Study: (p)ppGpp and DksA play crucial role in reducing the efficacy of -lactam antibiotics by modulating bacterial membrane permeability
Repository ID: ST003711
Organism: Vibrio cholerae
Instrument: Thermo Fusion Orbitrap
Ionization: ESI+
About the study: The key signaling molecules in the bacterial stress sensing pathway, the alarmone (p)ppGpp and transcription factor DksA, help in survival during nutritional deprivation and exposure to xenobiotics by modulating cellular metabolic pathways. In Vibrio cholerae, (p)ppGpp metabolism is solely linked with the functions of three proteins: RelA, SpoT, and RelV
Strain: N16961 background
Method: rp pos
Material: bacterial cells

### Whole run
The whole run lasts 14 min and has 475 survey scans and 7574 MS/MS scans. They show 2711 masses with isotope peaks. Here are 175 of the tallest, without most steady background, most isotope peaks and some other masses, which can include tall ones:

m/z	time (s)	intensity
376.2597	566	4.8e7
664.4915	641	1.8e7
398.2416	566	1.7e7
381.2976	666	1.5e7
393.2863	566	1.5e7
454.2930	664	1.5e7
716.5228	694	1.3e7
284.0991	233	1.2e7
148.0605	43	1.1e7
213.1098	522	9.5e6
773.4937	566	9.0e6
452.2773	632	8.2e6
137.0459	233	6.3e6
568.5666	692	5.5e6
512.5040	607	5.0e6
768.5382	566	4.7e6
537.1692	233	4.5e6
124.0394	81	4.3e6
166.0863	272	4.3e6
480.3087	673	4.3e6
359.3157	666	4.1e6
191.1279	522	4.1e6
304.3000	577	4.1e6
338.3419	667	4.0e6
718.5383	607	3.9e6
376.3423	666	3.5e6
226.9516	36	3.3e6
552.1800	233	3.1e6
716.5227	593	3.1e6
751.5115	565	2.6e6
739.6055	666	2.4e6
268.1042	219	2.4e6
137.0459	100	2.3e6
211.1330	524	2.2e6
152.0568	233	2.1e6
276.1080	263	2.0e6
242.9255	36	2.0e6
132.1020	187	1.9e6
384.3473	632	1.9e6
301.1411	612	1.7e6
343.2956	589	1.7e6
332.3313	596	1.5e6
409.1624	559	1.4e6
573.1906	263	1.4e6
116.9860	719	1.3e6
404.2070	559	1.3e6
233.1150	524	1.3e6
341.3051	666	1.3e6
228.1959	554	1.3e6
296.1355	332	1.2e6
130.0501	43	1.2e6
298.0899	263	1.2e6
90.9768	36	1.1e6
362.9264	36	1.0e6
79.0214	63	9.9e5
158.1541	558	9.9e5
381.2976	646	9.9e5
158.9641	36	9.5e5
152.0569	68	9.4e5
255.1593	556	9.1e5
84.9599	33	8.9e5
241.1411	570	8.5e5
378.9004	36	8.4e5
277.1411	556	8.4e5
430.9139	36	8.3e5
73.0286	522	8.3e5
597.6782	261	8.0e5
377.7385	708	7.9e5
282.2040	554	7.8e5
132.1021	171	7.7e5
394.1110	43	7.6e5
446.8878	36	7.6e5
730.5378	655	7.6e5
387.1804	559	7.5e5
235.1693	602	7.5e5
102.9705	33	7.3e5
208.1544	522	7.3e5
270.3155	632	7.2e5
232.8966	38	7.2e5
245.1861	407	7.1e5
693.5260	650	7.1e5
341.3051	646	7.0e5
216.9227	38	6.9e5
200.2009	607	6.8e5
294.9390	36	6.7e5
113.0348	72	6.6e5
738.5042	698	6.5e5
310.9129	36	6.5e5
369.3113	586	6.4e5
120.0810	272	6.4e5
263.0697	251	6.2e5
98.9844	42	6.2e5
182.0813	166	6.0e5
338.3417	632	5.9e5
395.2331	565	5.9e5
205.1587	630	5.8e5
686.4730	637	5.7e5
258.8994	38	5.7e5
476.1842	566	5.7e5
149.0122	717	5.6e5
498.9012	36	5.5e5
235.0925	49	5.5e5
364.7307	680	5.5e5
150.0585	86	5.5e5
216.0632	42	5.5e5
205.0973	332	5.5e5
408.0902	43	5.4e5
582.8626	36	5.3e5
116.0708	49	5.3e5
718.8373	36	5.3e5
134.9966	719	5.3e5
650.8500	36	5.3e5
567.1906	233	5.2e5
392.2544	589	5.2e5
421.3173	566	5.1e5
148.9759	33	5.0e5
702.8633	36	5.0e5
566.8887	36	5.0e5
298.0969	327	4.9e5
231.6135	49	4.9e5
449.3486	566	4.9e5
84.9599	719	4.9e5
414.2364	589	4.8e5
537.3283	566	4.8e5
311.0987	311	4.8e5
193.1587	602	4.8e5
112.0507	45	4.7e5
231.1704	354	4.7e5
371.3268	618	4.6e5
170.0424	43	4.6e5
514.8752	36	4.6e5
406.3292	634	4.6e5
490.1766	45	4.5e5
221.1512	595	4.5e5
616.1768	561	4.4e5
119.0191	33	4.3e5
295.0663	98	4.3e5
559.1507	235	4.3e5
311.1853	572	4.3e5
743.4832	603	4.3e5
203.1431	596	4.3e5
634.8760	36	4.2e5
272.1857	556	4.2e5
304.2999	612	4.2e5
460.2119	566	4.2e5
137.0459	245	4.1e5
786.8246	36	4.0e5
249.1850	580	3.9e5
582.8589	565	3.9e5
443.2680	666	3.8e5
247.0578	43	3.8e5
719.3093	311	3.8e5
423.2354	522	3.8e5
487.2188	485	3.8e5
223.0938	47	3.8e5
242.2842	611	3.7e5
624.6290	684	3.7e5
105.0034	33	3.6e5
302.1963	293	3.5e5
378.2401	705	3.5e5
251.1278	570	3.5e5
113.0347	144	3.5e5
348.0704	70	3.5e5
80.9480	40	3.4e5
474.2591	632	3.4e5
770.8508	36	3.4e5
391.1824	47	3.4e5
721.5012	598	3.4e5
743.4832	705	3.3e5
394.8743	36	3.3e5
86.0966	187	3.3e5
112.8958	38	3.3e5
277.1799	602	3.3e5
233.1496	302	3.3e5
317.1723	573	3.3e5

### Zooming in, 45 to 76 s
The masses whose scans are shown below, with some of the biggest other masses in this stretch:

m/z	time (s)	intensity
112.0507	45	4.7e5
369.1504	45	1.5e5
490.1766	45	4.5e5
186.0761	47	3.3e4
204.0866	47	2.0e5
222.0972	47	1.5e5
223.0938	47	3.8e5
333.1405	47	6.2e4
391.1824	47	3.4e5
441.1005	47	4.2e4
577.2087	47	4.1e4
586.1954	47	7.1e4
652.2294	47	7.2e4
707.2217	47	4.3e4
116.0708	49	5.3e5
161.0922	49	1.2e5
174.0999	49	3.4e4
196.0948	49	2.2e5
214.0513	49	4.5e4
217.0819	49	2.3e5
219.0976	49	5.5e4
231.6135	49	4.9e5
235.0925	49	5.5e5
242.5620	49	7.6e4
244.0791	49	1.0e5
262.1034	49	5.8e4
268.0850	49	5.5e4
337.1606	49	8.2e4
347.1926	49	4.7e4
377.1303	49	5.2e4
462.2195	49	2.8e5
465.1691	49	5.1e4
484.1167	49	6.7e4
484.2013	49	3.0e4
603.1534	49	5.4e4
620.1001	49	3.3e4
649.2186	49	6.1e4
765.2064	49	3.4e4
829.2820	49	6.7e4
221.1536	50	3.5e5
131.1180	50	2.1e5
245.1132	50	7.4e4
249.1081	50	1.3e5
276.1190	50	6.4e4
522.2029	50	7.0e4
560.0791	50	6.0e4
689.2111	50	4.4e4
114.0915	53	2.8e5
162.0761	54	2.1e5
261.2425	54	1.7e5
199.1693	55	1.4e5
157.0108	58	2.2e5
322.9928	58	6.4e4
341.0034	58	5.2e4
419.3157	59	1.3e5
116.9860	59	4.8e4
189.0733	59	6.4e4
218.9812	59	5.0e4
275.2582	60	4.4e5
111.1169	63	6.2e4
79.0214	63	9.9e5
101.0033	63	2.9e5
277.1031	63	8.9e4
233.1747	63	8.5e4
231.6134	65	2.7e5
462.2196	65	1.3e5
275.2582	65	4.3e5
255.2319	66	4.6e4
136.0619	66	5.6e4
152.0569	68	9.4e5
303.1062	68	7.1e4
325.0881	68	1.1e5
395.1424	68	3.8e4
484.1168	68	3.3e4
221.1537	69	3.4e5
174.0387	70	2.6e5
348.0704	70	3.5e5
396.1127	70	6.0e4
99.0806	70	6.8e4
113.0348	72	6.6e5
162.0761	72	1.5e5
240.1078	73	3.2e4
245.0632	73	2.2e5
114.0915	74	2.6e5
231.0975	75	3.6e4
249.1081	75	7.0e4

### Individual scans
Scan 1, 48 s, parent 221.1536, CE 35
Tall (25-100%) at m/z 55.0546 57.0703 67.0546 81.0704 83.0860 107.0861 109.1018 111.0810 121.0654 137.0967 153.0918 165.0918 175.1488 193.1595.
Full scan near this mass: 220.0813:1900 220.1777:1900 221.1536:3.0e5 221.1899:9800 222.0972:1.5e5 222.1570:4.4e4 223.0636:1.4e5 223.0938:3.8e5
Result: Ion formula C14H21O2+; adduct and structure open.
Fragment ions: 55.0546 = C4H7+; 57.0703 = C4H9+; 67.0546 = C5H7+; 81.0704 = C6H9+; 83.0860 = C6H11+; 107.0861 = C8H11+; 109.1018 = C8H13+; 111.0810 = C7H11O+; 121.0654 = C8H9O+; 137.0967 = C9H13O+ (loss of C5H8O); 153.0918 = C9H13O2+ (loss of C5H8); 165.0918 = C10H13O2+ (loss of C4H8); 175.1488 = C13H19+ (loss of CH2O2); 193.1595 = C13H21O+ (loss of CO)

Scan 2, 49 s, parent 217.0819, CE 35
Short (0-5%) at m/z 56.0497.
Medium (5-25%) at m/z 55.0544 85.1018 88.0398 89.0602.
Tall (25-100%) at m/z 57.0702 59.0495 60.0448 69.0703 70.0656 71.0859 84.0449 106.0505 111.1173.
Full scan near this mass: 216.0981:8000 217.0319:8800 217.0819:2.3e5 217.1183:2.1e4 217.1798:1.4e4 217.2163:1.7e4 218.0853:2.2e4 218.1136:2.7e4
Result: Ion formula C8H13N2O5+; adduct and structure open.
Fragment ions: 55.0544 = C4H7+; 56.0497 = C3H6N+; 57.0702 = C4H9+; 59.0495 = C3H7O+; 60.0448 = C2H6NO+; 69.0703 = C5H9+; 70.0656 = C4H8N+; 71.0859 = C5H11+; 84.0449 = C4H6NO+; 85.1018 = C6H13+; 88.0398 = C3H6NO2+; 89.0602 = C4H9O2+; 106.0505 = C3H8NO3+

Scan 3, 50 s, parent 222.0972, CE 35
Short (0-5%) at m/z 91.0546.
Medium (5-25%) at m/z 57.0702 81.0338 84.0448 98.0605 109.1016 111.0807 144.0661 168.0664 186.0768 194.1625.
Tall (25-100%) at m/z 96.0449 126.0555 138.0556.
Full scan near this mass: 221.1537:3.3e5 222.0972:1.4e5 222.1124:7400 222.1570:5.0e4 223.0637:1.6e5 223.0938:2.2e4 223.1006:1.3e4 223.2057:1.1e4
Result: Likely N-acetylglucosamine, CC(=O)NC1C(O)OC(CO)C(O)C1O or a close isomer (C8H15NO6, [M+H]+).
Fragment ions: 57.0702 = C4H9+; 81.0338 = C5H5O+; 84.0448 = C4H6NO+; 91.0546 = C7H7+; 96.0449 = C5H6NO+; 98.0605 = C5H8NO+; 111.0807 = C7H11O+; 126.0555 = C6H8NO2+; 138.0556 = C7H8NO2+; 144.0661 = C6H10NO3+ (loss of C2H6O3); 168.0664 = C8H10NO3+ (loss of 3 H2O); 186.0768 = C8H12NO4+ (loss of 2 H2O)

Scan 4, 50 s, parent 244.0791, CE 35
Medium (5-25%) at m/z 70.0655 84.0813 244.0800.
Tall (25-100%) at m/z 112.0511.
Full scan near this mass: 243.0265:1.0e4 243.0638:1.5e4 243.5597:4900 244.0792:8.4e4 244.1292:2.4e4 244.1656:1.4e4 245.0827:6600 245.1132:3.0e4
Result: Appears at about the same time as scan 3, and together they fit one molecule, C8H15NO6, as [M+H]+ there and [M+Na]+ here. So this ion is probably C8H15NNaO6+.

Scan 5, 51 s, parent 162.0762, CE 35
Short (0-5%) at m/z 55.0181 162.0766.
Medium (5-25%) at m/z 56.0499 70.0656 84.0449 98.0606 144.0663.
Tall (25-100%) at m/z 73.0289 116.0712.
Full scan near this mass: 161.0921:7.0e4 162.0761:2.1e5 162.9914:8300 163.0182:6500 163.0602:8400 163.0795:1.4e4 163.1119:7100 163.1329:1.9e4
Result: Ion formula C6H12NO4+; adduct and structure open.
Fragment ions: 55.0181 = C3H3O+; 56.0499 = C3H6N+; 70.0656 = C4H8N+ (loss of C2H4O4); 73.0289 = C3H5O2+ (loss of C3H7NO2); 84.0449 = C4H6NO+ (loss of C2H6O3); 98.0606 = C5H8NO+ (loss of CH2O2 + H2O); 116.0712 = C5H10NO2+ (loss of CH2O2); 144.0663 = C6H10NO3+ (loss of H2O); 162.0766 = precursor

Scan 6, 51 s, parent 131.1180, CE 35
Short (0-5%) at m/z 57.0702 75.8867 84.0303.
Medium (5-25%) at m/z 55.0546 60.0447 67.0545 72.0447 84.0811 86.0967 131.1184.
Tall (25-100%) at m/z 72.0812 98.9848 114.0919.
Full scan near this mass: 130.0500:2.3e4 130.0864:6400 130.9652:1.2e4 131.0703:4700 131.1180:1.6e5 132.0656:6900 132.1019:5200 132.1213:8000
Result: Formula C6H14N2O, ion [M+H]+. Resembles N-acetylputrescine (CC(=O)NCCCCN) but not peak for peak; possibly an isomer.
Fragment ions: 55.0546 = C4H7+ (loss of C2H8N2O); 60.0447 = C2H6NO+ (loss of C4H9N); 72.0447 = C3H6NO+ (loss of C3H9N); 72.0812 = C4H10N+ (loss of C2H5NO); 114.0919 = C6H12NO+ (loss of NH3); 131.1184 = precursor

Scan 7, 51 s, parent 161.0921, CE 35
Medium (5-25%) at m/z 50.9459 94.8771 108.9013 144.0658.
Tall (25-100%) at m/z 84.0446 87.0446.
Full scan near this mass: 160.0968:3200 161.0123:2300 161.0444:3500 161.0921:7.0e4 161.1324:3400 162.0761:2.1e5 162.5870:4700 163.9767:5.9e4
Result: Ion formula C6H13N2O3+; adduct and structure open.
Fragment ions: 84.0446 = C4H6NO+ (loss of C2H7NO2); 87.0446 = C4H7O2+ (loss of C2H6N2O); 144.0658 = C6H10NO3+ (loss of NH3)

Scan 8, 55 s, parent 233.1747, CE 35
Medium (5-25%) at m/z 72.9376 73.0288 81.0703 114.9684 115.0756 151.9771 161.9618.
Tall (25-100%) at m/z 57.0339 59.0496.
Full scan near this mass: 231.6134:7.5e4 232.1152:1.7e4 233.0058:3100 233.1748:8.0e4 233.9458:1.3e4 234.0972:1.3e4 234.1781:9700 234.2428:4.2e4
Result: Ion formula C12H25O4+; adduct and structure open.
Fragment ions: 57.0339 = C3H5O+; 59.0496 = C3H7O+; 73.0288 = C3H5O2+; 81.0703 = C6H9+; 115.0756 = C6H11O2+
Candidates, with the chance of each: C=CCOCC(C)OCC(C)OCC(C)O as [M+H]+ 5%; Tetrapropylene glycol, CC(O)COC(C)COC(C)COC(C)CO as [M+H-H2O]+ 5%; none of these 90%

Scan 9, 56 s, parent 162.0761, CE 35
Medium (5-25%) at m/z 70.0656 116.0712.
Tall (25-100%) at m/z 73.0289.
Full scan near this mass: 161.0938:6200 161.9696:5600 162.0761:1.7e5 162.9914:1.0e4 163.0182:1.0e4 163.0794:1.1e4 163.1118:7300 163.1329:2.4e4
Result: Ion formula C6H12NO4+; adduct and structure open.
Fragment ions: 70.0656 = C4H8N+ (loss of C2H4O4); 73.0289 = C3H5O2+ (loss of C3H7NO2); 116.0712 = C5H10NO2+ (loss of CH2O2)

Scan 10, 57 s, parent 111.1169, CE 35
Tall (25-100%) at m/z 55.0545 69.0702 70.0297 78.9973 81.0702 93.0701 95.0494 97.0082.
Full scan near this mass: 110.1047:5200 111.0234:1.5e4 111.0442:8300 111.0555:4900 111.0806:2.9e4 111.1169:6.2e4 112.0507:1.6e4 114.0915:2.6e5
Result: Ion formula C8H15+; adduct and structure open.
Fragment ions: 55.0545 = C4H7+ (loss of C4H8); 69.0702 = C5H9+ (loss of C3H6); 81.0702 = C6H9+ (loss of C2H6)

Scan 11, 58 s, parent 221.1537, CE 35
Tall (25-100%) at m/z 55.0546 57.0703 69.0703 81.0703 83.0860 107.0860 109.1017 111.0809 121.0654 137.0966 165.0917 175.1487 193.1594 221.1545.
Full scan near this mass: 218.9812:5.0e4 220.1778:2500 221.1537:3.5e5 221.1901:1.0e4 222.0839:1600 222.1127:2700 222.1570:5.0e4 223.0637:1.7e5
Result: Ion formula C14H21O2+; adduct and structure open.
Fragment ions: 55.0546 = C4H7+; 57.0703 = C4H9+; 69.0703 = C5H9+; 81.0703 = C6H9+; 83.0860 = C6H11+; 107.0860 = C8H11+; 109.1017 = C8H13+; 111.0809 = C7H11O+; 121.0654 = C8H9O+; 137.0966 = C9H13O+ (loss of C5H8O); 165.0917 = C10H13O2+ (loss of C4H8); 175.1487 = C13H19+ (loss of CH2O2); 193.1594 = C13H21O+ (loss of CO); 221.1545 = precursor

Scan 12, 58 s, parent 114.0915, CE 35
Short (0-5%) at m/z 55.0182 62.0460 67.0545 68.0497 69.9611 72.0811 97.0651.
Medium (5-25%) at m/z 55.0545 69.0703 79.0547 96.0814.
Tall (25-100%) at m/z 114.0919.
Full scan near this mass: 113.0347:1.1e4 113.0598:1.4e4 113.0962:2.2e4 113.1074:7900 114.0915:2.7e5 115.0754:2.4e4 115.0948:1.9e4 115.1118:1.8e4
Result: Ion formula C6H12NO+; adduct and structure open.
Fragment ions: 55.0182 = C3H3O+ (loss of C3H9N); 55.0545 = C4H7+ (loss of C2H5NO); 67.0545 = C5H7+ (loss of CH5NO); 68.0497 = C4H6N+ (loss of C2H6O); 69.0703 = C5H9+ (loss of CH3NO); 72.0811 = C4H10N+ (loss of C2H2O); 79.0547 = C6H7+ (loss of H2O + NH3); 96.0814 = C6H10N+ (loss of H2O); 97.0651 = C6H9O+ (loss of NH3); 114.0919 = precursor

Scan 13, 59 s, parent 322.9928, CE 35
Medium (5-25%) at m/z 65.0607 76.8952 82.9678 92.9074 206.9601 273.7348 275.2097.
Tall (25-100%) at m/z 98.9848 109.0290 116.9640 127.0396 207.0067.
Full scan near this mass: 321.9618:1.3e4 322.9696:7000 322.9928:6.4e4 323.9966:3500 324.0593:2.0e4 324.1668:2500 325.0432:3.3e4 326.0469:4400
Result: Ion formula C6H13O11P2+; adduct and structure open.
Fragment ions: 98.9848 = H4O4P+; 109.0290 = C6H5O2+; 127.0396 = C6H7O3+

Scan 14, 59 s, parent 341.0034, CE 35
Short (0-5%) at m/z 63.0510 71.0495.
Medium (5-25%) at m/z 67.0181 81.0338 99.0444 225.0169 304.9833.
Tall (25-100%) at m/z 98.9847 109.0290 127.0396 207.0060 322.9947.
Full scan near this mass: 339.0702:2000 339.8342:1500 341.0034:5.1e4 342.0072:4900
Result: Likely formula C6H14O12P2 ([M+H]+, ion C6H15O12P2+).
Fragment ions: 67.0181 = C4H3O+; 71.0495 = C4H7O+; 81.0338 = C5H5O+; 98.9847 = H4O4P+; 99.0444 = C5H7O2+; 109.0290 = C6H5O2+; 127.0396 = C6H7O3+; 304.9833 = C6H11O10P2+ (loss of 2 H2O); 322.9947 = C6H13O11P2+ (loss of H2O)
Candidates for C6H14O12P2 [M+H]+, with the chance of each: 1,6-di-O-phosphono-fructose, O=C(COP(=O)(O)O)C(O)C(O)C(O)COP(=O)(O)O 16%; Fosfructose, O=P(O)(O)OCC1OC(O)(COP(=O)(O)O)C(O)C1O 14%; 1D-Myo-inositol 1,3-bisphosphate, O=P(O)(O)OC1C(O)C(O)C(O)C(OP(=O)(O)O)C1O 9%; Glucose-1,6-diphosphate, O=P(O)(O)OCC1OC(OP(=O)(O)O)C(O)C(O)C1O 7%; O=P(O)(O)OCC1OC(O)C(OP(=O)(O)O)C(O)C1O (in silico) 4%; none of these 50%

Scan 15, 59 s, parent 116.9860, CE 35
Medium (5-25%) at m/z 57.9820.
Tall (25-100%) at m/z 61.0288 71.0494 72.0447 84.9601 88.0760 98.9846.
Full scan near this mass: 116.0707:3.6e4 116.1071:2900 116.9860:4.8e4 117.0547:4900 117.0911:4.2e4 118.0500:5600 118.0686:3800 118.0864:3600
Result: Precursor loses CH4O to 84.9601. Formula: undetermined. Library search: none. The spectrum may be mixed.

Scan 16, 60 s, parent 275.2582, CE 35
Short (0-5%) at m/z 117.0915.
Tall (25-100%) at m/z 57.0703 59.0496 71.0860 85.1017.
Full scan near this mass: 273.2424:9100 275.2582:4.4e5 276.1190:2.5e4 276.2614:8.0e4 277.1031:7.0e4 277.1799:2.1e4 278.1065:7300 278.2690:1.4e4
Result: Likely formula C16H34O3 ([M+H]+, ion C16H35O3+).
Fragment ions: 57.0703 = C4H9+; 59.0496 = C3H7O+; 71.0860 = C5H11+; 85.1017 = C6H13+; 117.0915 = C6H13O2+
Candidates for C16H34O3 [M+H]+, with the chance of each: 1-(1-decoxypropan-2-yloxy)propan-2-ol, CCCCCCCCCCOCC(C)OCC(C)O 11%; CC(C)CCCC(C)CCOCC(C)OCC(C)O (in silico) 8%; none of these 81%

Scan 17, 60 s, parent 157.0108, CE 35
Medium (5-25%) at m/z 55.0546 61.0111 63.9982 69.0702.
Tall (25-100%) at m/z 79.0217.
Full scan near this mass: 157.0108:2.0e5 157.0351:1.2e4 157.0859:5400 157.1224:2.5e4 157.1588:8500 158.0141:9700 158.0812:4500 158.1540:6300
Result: Formula: undetermined. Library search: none.

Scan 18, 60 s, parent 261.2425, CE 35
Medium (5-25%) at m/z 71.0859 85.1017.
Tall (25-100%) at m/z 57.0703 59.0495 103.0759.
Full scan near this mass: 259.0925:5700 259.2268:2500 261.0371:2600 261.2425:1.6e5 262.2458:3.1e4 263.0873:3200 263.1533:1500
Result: Likely formula C15H32O3 ([M+H]+, ion C15H33O3+).
Fragment ions: 57.0703 = C4H9+; 59.0495 = C3H7O+; 71.0859 = C5H11+; 85.1017 = C6H13+; 103.0759 = C5H11O2+
Candidates for C15H32O3 [M+H]+, with the chance of each: 1-[2-(2-methoxyethoxy)ethoxy]decane, CCCCCCCCCCOCCOCCOC 45%; none of these 55%

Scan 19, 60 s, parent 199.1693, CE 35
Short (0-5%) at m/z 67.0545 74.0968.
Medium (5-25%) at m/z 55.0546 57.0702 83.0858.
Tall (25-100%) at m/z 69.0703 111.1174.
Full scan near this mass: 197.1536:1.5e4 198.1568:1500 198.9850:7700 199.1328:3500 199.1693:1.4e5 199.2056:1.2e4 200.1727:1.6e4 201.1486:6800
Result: Ion formula C12H23O2+; adduct and structure open.
Fragment ions: 55.0546 = C4H7+; 57.0702 = C4H9+; 67.0545 = C5H7+; 69.0703 = C5H9+; 83.0858 = C6H11+; 111.1174 = C8H15+ (loss of C4H8O2)

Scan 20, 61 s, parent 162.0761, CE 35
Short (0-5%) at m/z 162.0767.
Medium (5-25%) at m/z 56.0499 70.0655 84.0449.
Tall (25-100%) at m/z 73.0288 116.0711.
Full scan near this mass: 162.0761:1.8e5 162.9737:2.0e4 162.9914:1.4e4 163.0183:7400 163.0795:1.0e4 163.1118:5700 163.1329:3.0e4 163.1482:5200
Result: Ion formula C6H12NO4+; adduct and structure open.
Fragment ions: 56.0499 = C3H6N+; 70.0655 = C4H8N+ (loss of C2H4O4); 73.0288 = C3H5O2+ (loss of C3H7NO2); 84.0449 = C4H6NO+ (loss of C2H6O3); 116.0711 = C5H10NO2+ (loss of CH2O2); 162.0767 = precursor

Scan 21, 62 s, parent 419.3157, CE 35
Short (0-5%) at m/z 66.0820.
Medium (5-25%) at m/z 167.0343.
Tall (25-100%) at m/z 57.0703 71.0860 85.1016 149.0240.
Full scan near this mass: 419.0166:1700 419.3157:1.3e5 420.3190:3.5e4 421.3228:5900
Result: Level 4: C26H42O4 | [M+H]+.
Fragment ions: 57.0703 = C4H9+; 71.0860 = C5H11+; 85.1016 = C6H13+; 149.0240 = C8H5O3+; 167.0343 = C8H7O4+

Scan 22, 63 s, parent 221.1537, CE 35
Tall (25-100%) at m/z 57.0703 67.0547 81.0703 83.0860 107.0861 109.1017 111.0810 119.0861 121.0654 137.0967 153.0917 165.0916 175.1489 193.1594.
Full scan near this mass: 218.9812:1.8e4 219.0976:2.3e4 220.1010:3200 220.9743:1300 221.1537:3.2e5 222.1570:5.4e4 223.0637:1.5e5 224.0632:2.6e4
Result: Ion formula C14H21O2+; adduct and structure open.
Fragment ions: 57.0703 = C4H9+; 67.0547 = C5H7+; 81.0703 = C6H9+; 83.0860 = C6H11+; 107.0861 = C8H11+; 109.1017 = C8H13+; 111.0810 = C7H11O+; 119.0861 = C9H11+; 121.0654 = C8H9O+; 137.0967 = C9H13O+ (loss of C5H8O); 153.0917 = C9H13O2+ (loss of C5H8); 165.0916 = C10H13O2+ (loss of C4H8); 175.1489 = C13H19+ (loss of CH2O2); 193.1594 = C13H21O+ (loss of CO)

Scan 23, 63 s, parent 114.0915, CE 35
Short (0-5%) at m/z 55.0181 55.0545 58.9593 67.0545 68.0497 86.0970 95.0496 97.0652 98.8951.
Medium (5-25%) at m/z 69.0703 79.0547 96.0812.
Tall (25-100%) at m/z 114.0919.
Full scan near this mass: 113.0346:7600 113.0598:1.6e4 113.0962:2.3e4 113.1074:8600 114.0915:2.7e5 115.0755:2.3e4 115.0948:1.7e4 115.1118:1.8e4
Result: Ion formula C6H12NO+; adduct and structure open.
Fragment ions: 55.0181 = C3H3O+ (loss of C3H9N); 55.0545 = C4H7+ (loss of C2H5NO); 67.0545 = C5H7+ (loss of CH5NO); 68.0497 = C4H6N+ (loss of C2H6O); 69.0703 = C5H9+ (loss of CH3NO); 79.0547 = C6H7+ (loss of H2O + NH3); 86.0970 = C5H12N+ (loss of CO); 96.0812 = C6H10N+ (loss of H2O); 97.0652 = C6H9O+ (loss of NH3); 114.0919 = precursor

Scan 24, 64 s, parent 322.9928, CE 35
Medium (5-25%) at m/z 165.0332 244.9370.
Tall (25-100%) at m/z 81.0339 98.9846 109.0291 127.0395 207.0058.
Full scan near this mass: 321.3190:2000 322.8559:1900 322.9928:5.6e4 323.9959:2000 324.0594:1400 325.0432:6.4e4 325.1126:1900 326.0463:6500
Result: Elutes with scan 14, and together they fit one molecule, C6H14O12P2, as [M+H]+ there and [M+H-H2O]+ here. That would make the ion C6H13O11P2+.
Fragment ions: 81.0339 = C5H5O+; 98.9846 = H4O4P+; 109.0291 = C6H5O2+; 127.0395 = C6H7O3+

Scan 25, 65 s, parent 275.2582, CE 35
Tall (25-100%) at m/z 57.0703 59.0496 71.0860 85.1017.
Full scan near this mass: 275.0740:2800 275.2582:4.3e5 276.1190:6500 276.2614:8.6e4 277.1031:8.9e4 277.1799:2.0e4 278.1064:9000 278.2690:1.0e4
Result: Likely formula C16H34O3 ([M+H]+, ion C16H35O3+).
Fragment ions: 57.0703 = C4H9+; 59.0496 = C3H7O+; 71.0860 = C5H11+; 85.1017 = C6H13+
Candidates for C16H34O3 [M+H]+, with the chance of each: 1-(1-decoxypropan-2-yloxy)propan-2-ol, CCCCCCCCCCOCC(C)OCC(C)O 11%; CC(C)CCCC(C)CCOCC(C)OCC(C)O (in silico) 8%; none of these 81%

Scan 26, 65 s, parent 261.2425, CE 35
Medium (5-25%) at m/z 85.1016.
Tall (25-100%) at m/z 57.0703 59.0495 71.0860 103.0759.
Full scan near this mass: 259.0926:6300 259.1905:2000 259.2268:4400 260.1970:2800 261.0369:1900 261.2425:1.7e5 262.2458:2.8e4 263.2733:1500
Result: Likely formula C15H32O3 ([M+H]+, ion C15H33O3+).
Fragment ions: 57.0703 = C4H9+; 59.0495 = C3H7O+; 71.0860 = C5H11+; 85.1016 = C6H13+; 103.0759 = C5H11O2+
Candidates for C15H32O3 [M+H]+, with the chance of each: 1-[2-(2-methoxyethoxy)ethoxy]decane, CCCCCCCCCCOCCOCCOC 45%; none of these 55%

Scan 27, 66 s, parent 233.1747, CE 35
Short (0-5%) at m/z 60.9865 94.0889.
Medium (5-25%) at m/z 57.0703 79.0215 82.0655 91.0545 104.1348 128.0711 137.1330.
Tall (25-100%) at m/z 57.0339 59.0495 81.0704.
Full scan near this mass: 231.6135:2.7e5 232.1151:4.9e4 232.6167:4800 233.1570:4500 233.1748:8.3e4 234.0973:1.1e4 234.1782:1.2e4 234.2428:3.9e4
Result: Ion formula C12H25O4+; adduct and structure open.
Fragment ions: 57.0339 = C3H5O+; 57.0703 = C4H9+; 59.0495 = C3H7O+; 81.0704 = C6H9+; 91.0545 = C7H7+; 137.1330 = C10H17+
Candidates, with the chance of each: C=CCOCC(C)OCC(C)OCC(C)O as [M+H]+ 5%; Tetrapropylene glycol, CC(O)COC(C)COC(C)COC(C)CO as [M+H-H2O]+ 5%; none of these 90%

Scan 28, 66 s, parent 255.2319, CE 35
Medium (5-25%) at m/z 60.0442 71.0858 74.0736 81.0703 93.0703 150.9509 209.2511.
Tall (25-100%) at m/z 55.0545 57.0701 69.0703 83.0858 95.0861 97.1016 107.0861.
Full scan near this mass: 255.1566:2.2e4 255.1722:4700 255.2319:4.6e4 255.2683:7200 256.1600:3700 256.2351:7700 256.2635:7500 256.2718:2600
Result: Ion formula C16H31O2+; adduct and structure open.
Fragment ions: 55.0545 = C4H7+; 57.0701 = C4H9+; 69.0703 = C5H9+; 71.0858 = C5H11+; 81.0703 = C6H9+; 83.0858 = C6H11+; 93.0703 = C7H9+; 95.0861 = C7H11+; 97.1016 = C7H13+; 107.0861 = C8H11+

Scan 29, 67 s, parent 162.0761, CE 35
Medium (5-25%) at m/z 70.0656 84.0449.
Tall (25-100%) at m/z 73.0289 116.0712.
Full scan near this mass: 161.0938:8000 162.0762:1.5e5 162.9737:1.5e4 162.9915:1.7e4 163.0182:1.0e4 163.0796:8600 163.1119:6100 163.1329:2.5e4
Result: Ion formula C6H12NO4+; adduct and structure open.
Fragment ions: 70.0656 = C4H8N+ (loss of C2H4O4); 73.0289 = C3H5O2+ (loss of C3H7NO2); 84.0449 = C4H6NO+ (loss of C2H6O3); 116.0712 = C5H10NO2+ (loss of CH2O2)

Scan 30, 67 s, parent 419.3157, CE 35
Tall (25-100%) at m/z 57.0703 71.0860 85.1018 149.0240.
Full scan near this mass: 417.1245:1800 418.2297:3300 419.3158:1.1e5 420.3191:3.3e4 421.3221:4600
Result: Formula only (level 4): C26H42O4, [M+H]+.
Fragment ions: 57.0703 = C4H9+; 71.0860 = C5H11+; 85.1018 = C6H13+; 149.0240 = C8H5O3+

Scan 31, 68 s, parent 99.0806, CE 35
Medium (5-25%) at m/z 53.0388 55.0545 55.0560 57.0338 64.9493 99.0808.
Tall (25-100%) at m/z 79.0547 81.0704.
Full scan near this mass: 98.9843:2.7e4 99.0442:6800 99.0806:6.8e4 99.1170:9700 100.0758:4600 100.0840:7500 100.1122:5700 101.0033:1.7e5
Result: Likely formula C6H10O ([M+H]+, ion C6H11O+).
Fragment ions: 53.0388 = C4H5+ (loss of C2H6O); 55.0545 = C4H7+ (loss of C2H4O); 57.0338 = C3H5O+ (loss of C3H6); 81.0704 = C6H9+ (loss of H2O); 99.0808 = precursor
Candidates for C6H10O [M+H]+, with the chance of each: Cyclohexanone, O=C1CCCCC1 21%; 3-methylcyclopentanone, CC1CCC(=O)C1 8%; 4-hexen-3-one, CC=CC(=O)CC 7%; none of these 64%

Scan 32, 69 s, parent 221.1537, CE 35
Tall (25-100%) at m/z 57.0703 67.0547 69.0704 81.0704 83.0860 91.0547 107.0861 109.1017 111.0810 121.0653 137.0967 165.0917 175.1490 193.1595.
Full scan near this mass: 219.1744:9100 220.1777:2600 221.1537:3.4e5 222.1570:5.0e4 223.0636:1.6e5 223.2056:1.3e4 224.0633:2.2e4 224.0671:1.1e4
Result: Ion formula C14H21O2+; adduct and structure open.
Fragment ions: 57.0703 = C4H9+; 67.0547 = C5H7+; 69.0704 = C5H9+; 81.0704 = C6H9+; 83.0860 = C6H11+; 91.0547 = C7H7+; 107.0861 = C8H11+; 109.1017 = C8H13+; 111.0810 = C7H11O+; 121.0653 = C8H9O+; 137.0967 = C9H13O+ (loss of C5H8O); 165.0917 = C10H13O2+ (loss of C4H8); 175.1490 = C13H19+ (loss of CH2O2); 193.1595 = C13H21O+ (loss of CO)

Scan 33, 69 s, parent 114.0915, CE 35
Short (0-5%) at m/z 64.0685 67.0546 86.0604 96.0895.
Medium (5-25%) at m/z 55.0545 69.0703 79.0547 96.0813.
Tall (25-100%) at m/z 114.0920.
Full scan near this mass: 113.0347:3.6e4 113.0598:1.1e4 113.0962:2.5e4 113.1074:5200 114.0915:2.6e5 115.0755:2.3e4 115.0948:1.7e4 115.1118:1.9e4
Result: Ion formula C6H12NO+; adduct and structure open.
Fragment ions: 55.0545 = C4H7+ (loss of C2H5NO); 67.0546 = C5H7+ (loss of CH5NO); 69.0703 = C5H9+ (loss of CH3NO); 79.0547 = C6H7+ (loss of H2O + NH3); 86.0604 = C4H8NO+ (loss of C2H4); 96.0813 = C6H10N+ (loss of H2O); 114.0920 = precursor

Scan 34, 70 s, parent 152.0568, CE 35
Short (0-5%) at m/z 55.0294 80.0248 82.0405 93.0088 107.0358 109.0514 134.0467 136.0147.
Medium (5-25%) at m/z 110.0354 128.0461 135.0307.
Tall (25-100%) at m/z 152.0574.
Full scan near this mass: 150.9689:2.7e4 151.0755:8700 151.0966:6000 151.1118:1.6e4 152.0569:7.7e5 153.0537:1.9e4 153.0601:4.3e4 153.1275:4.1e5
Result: [M+H]+ of guanine (C5H5N5O); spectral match. c1(=O)[nH]c(N)nc2nc[nH]c12.
Fragment ions: 109.0514 = C4H5N4+ (loss of HNCO); 110.0354 = C4H4N3O+ (loss of CH2N2); 134.0467 = C5H4N5+ (loss of H2O); 135.0307 = C5H3N4O+ (loss of NH3); 152.0574 = precursor

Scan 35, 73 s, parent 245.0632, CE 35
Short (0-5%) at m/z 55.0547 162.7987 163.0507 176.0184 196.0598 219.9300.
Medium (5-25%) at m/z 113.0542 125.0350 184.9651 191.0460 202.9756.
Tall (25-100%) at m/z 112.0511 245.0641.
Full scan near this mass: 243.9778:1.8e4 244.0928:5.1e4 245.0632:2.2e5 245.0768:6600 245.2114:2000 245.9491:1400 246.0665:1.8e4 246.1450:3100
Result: By mass alone: 125.0350 C5H5N2O2+, 112.0511 C4H6N3O+, 55.0547 C4H7+. Formula: undetermined. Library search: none.

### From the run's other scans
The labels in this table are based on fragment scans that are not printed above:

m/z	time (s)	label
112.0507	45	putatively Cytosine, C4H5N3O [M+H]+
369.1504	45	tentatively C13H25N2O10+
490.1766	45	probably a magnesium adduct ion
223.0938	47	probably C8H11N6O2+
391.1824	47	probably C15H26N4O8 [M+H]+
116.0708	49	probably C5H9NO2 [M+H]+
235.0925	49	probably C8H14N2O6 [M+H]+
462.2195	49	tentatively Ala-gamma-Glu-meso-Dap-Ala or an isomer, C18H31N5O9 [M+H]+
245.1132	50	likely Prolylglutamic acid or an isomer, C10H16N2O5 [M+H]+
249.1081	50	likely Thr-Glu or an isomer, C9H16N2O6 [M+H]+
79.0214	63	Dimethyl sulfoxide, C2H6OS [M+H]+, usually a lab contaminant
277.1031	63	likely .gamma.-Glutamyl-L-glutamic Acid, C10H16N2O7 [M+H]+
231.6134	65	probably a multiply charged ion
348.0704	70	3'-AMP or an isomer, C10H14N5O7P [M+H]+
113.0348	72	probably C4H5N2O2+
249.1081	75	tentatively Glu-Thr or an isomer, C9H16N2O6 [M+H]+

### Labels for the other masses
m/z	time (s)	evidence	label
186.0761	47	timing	probably [M+H-2H2O]+ of the molecule that gives 222.0972 (likely N-acetylglucosamine or an isomer)
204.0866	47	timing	probably [M+H-H2O]+ of the molecule that gives 222.0972 (likely N-acetylglucosamine or an isomer)
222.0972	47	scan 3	likely N-acetylglucosamine or an isomer, C8H15NO6 [M+H]+
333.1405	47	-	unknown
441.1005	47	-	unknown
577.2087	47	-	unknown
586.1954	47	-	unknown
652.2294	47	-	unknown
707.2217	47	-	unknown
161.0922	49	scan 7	C6H13N2O3+
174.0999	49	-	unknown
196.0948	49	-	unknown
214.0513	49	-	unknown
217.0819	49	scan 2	C8H13N2O5+
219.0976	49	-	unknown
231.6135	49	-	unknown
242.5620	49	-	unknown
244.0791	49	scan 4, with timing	probably [M+Na]+ of the molecule that gives 222.0972 (likely N-acetylglucosamine or an isomer)
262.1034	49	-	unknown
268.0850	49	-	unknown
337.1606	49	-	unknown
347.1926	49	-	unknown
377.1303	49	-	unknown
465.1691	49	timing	probably [2M+Na]+ of the molecule that gives 222.0972 (likely N-acetylglucosamine or an isomer)
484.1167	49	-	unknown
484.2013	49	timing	probably [M+Na]+ of the molecule that gives 462.2195 (tentatively Ala-gamma-Glu-meso-Dap-Ala or an isomer)
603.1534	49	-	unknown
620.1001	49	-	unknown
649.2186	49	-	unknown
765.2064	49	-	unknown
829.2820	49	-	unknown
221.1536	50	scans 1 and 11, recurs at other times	C14H21O2+ (perhaps background, or a peak's tail)
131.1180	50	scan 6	tentatively N-acetylputrescine or an isomer, C6H14N2O [M+H]+
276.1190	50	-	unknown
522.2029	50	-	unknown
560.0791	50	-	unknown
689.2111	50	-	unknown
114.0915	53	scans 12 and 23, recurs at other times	C6H12NO+ (perhaps background, or a peak's tail)
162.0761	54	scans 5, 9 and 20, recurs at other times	C6H12NO4+ (perhaps background, or a peak's tail)
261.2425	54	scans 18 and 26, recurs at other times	probably C15H32O3 [M+H]+ (perhaps background, or a peak's tail)
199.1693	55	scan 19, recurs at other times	C12H23O2+ (perhaps background, or a peak's tail)
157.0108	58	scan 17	unknown
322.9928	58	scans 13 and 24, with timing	probably [M+H-H2O]+ of the molecule that gives 341.0034 (C6H14O12P2)
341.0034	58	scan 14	probably C6H14O12P2 [M+H]+
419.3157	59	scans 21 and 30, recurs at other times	probably C26H42O4 [M+H]+ (perhaps background, or a peak's tail)
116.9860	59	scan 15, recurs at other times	unknown (perhaps background, or a peak's tail)
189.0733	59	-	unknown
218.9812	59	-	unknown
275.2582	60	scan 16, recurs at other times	probably C16H34O3 [M+H]+ (perhaps background, or a peak's tail)
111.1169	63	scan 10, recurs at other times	C8H15+ (perhaps background, or a peak's tail)
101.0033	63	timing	probably [M+Na]+ of the molecule that gives 79.0214 (Dimethyl sulfoxide), usually a lab contaminant
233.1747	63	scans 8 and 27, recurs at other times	C12H25O4+ (perhaps background, or a peak's tail)
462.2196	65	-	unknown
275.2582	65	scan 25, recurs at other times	probably C16H34O3 [M+H]+ (perhaps background, or a peak's tail)
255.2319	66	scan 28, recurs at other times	C16H31O2+ (perhaps background, or a peak's tail)
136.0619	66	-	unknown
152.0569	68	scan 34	putatively guanine, C5H5N5O [M+H]+
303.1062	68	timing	probably [2M+H]+ of the molecule that gives 152.0569 (putatively guanine)
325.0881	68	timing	probably [2M+Na]+ of the molecule that gives 152.0569 (putatively guanine)
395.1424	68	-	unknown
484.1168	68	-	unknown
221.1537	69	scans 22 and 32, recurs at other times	C14H21O2+ (perhaps background, or a peak's tail)
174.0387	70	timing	probably [M+Na]+ of the molecule that gives 152.0569 (putatively guanine)
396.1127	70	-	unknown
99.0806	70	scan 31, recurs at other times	probably C6H10O [M+H]+ (perhaps background, or a peak's tail)
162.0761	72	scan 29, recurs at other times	C6H12NO4+ (perhaps background, or a peak's tail)
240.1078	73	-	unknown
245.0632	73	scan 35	unknown
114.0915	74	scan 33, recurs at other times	C6H12NO+ (perhaps background, or a peak's tail)
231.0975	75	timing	probably [M+H-H2O]+ of the molecule that gives 249.1081 (tentatively Glu-Thr or an isomer)

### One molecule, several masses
- At 47 s, 5 masses probably come from one molecule, likely N-acetylglucosamine or an isomer (C8H15NO6): 222.0972 [M+H]+, 244.0791 [M+Na]+, 204.0866 [M+H-H2O]+, 186.0761 [M+H-2H2O]+ and 465.1691 [2M+Na]+.
- At 49 s, 2 masses probably come from one molecule, tentatively Ala-gamma-Glu-meso-Dap-Ala or an isomer (C18H31N5O9): 462.2195 [M+H]+ and 484.2013 [M+Na]+.
- At 58 s, 2 masses probably come from one molecule, C6H14O12P2: 341.0034 [M+H]+ and 322.9928 [M+H-H2O]+.
- At 63 s, 2 masses probably come from one molecule, Dimethyl sulfoxide (C2H6OS), usually a lab contaminant: 79.0214 [M+H]+ and 101.0033 [M+Na]+.
- At 68 s, 4 masses probably come from one molecule, putatively guanine (C5H5N5O): 152.0569 [M+H]+, 174.0387 [M+Na]+, 303.1062 [2M+H]+ and 325.0881 [2M+Na]+.
- At 75 s, 2 masses probably come from one molecule, tentatively Glu-Thr or an isomer (C9H16N2O6): 249.1081 [M+H]+ and 231.0975 [M+H-H2O]+.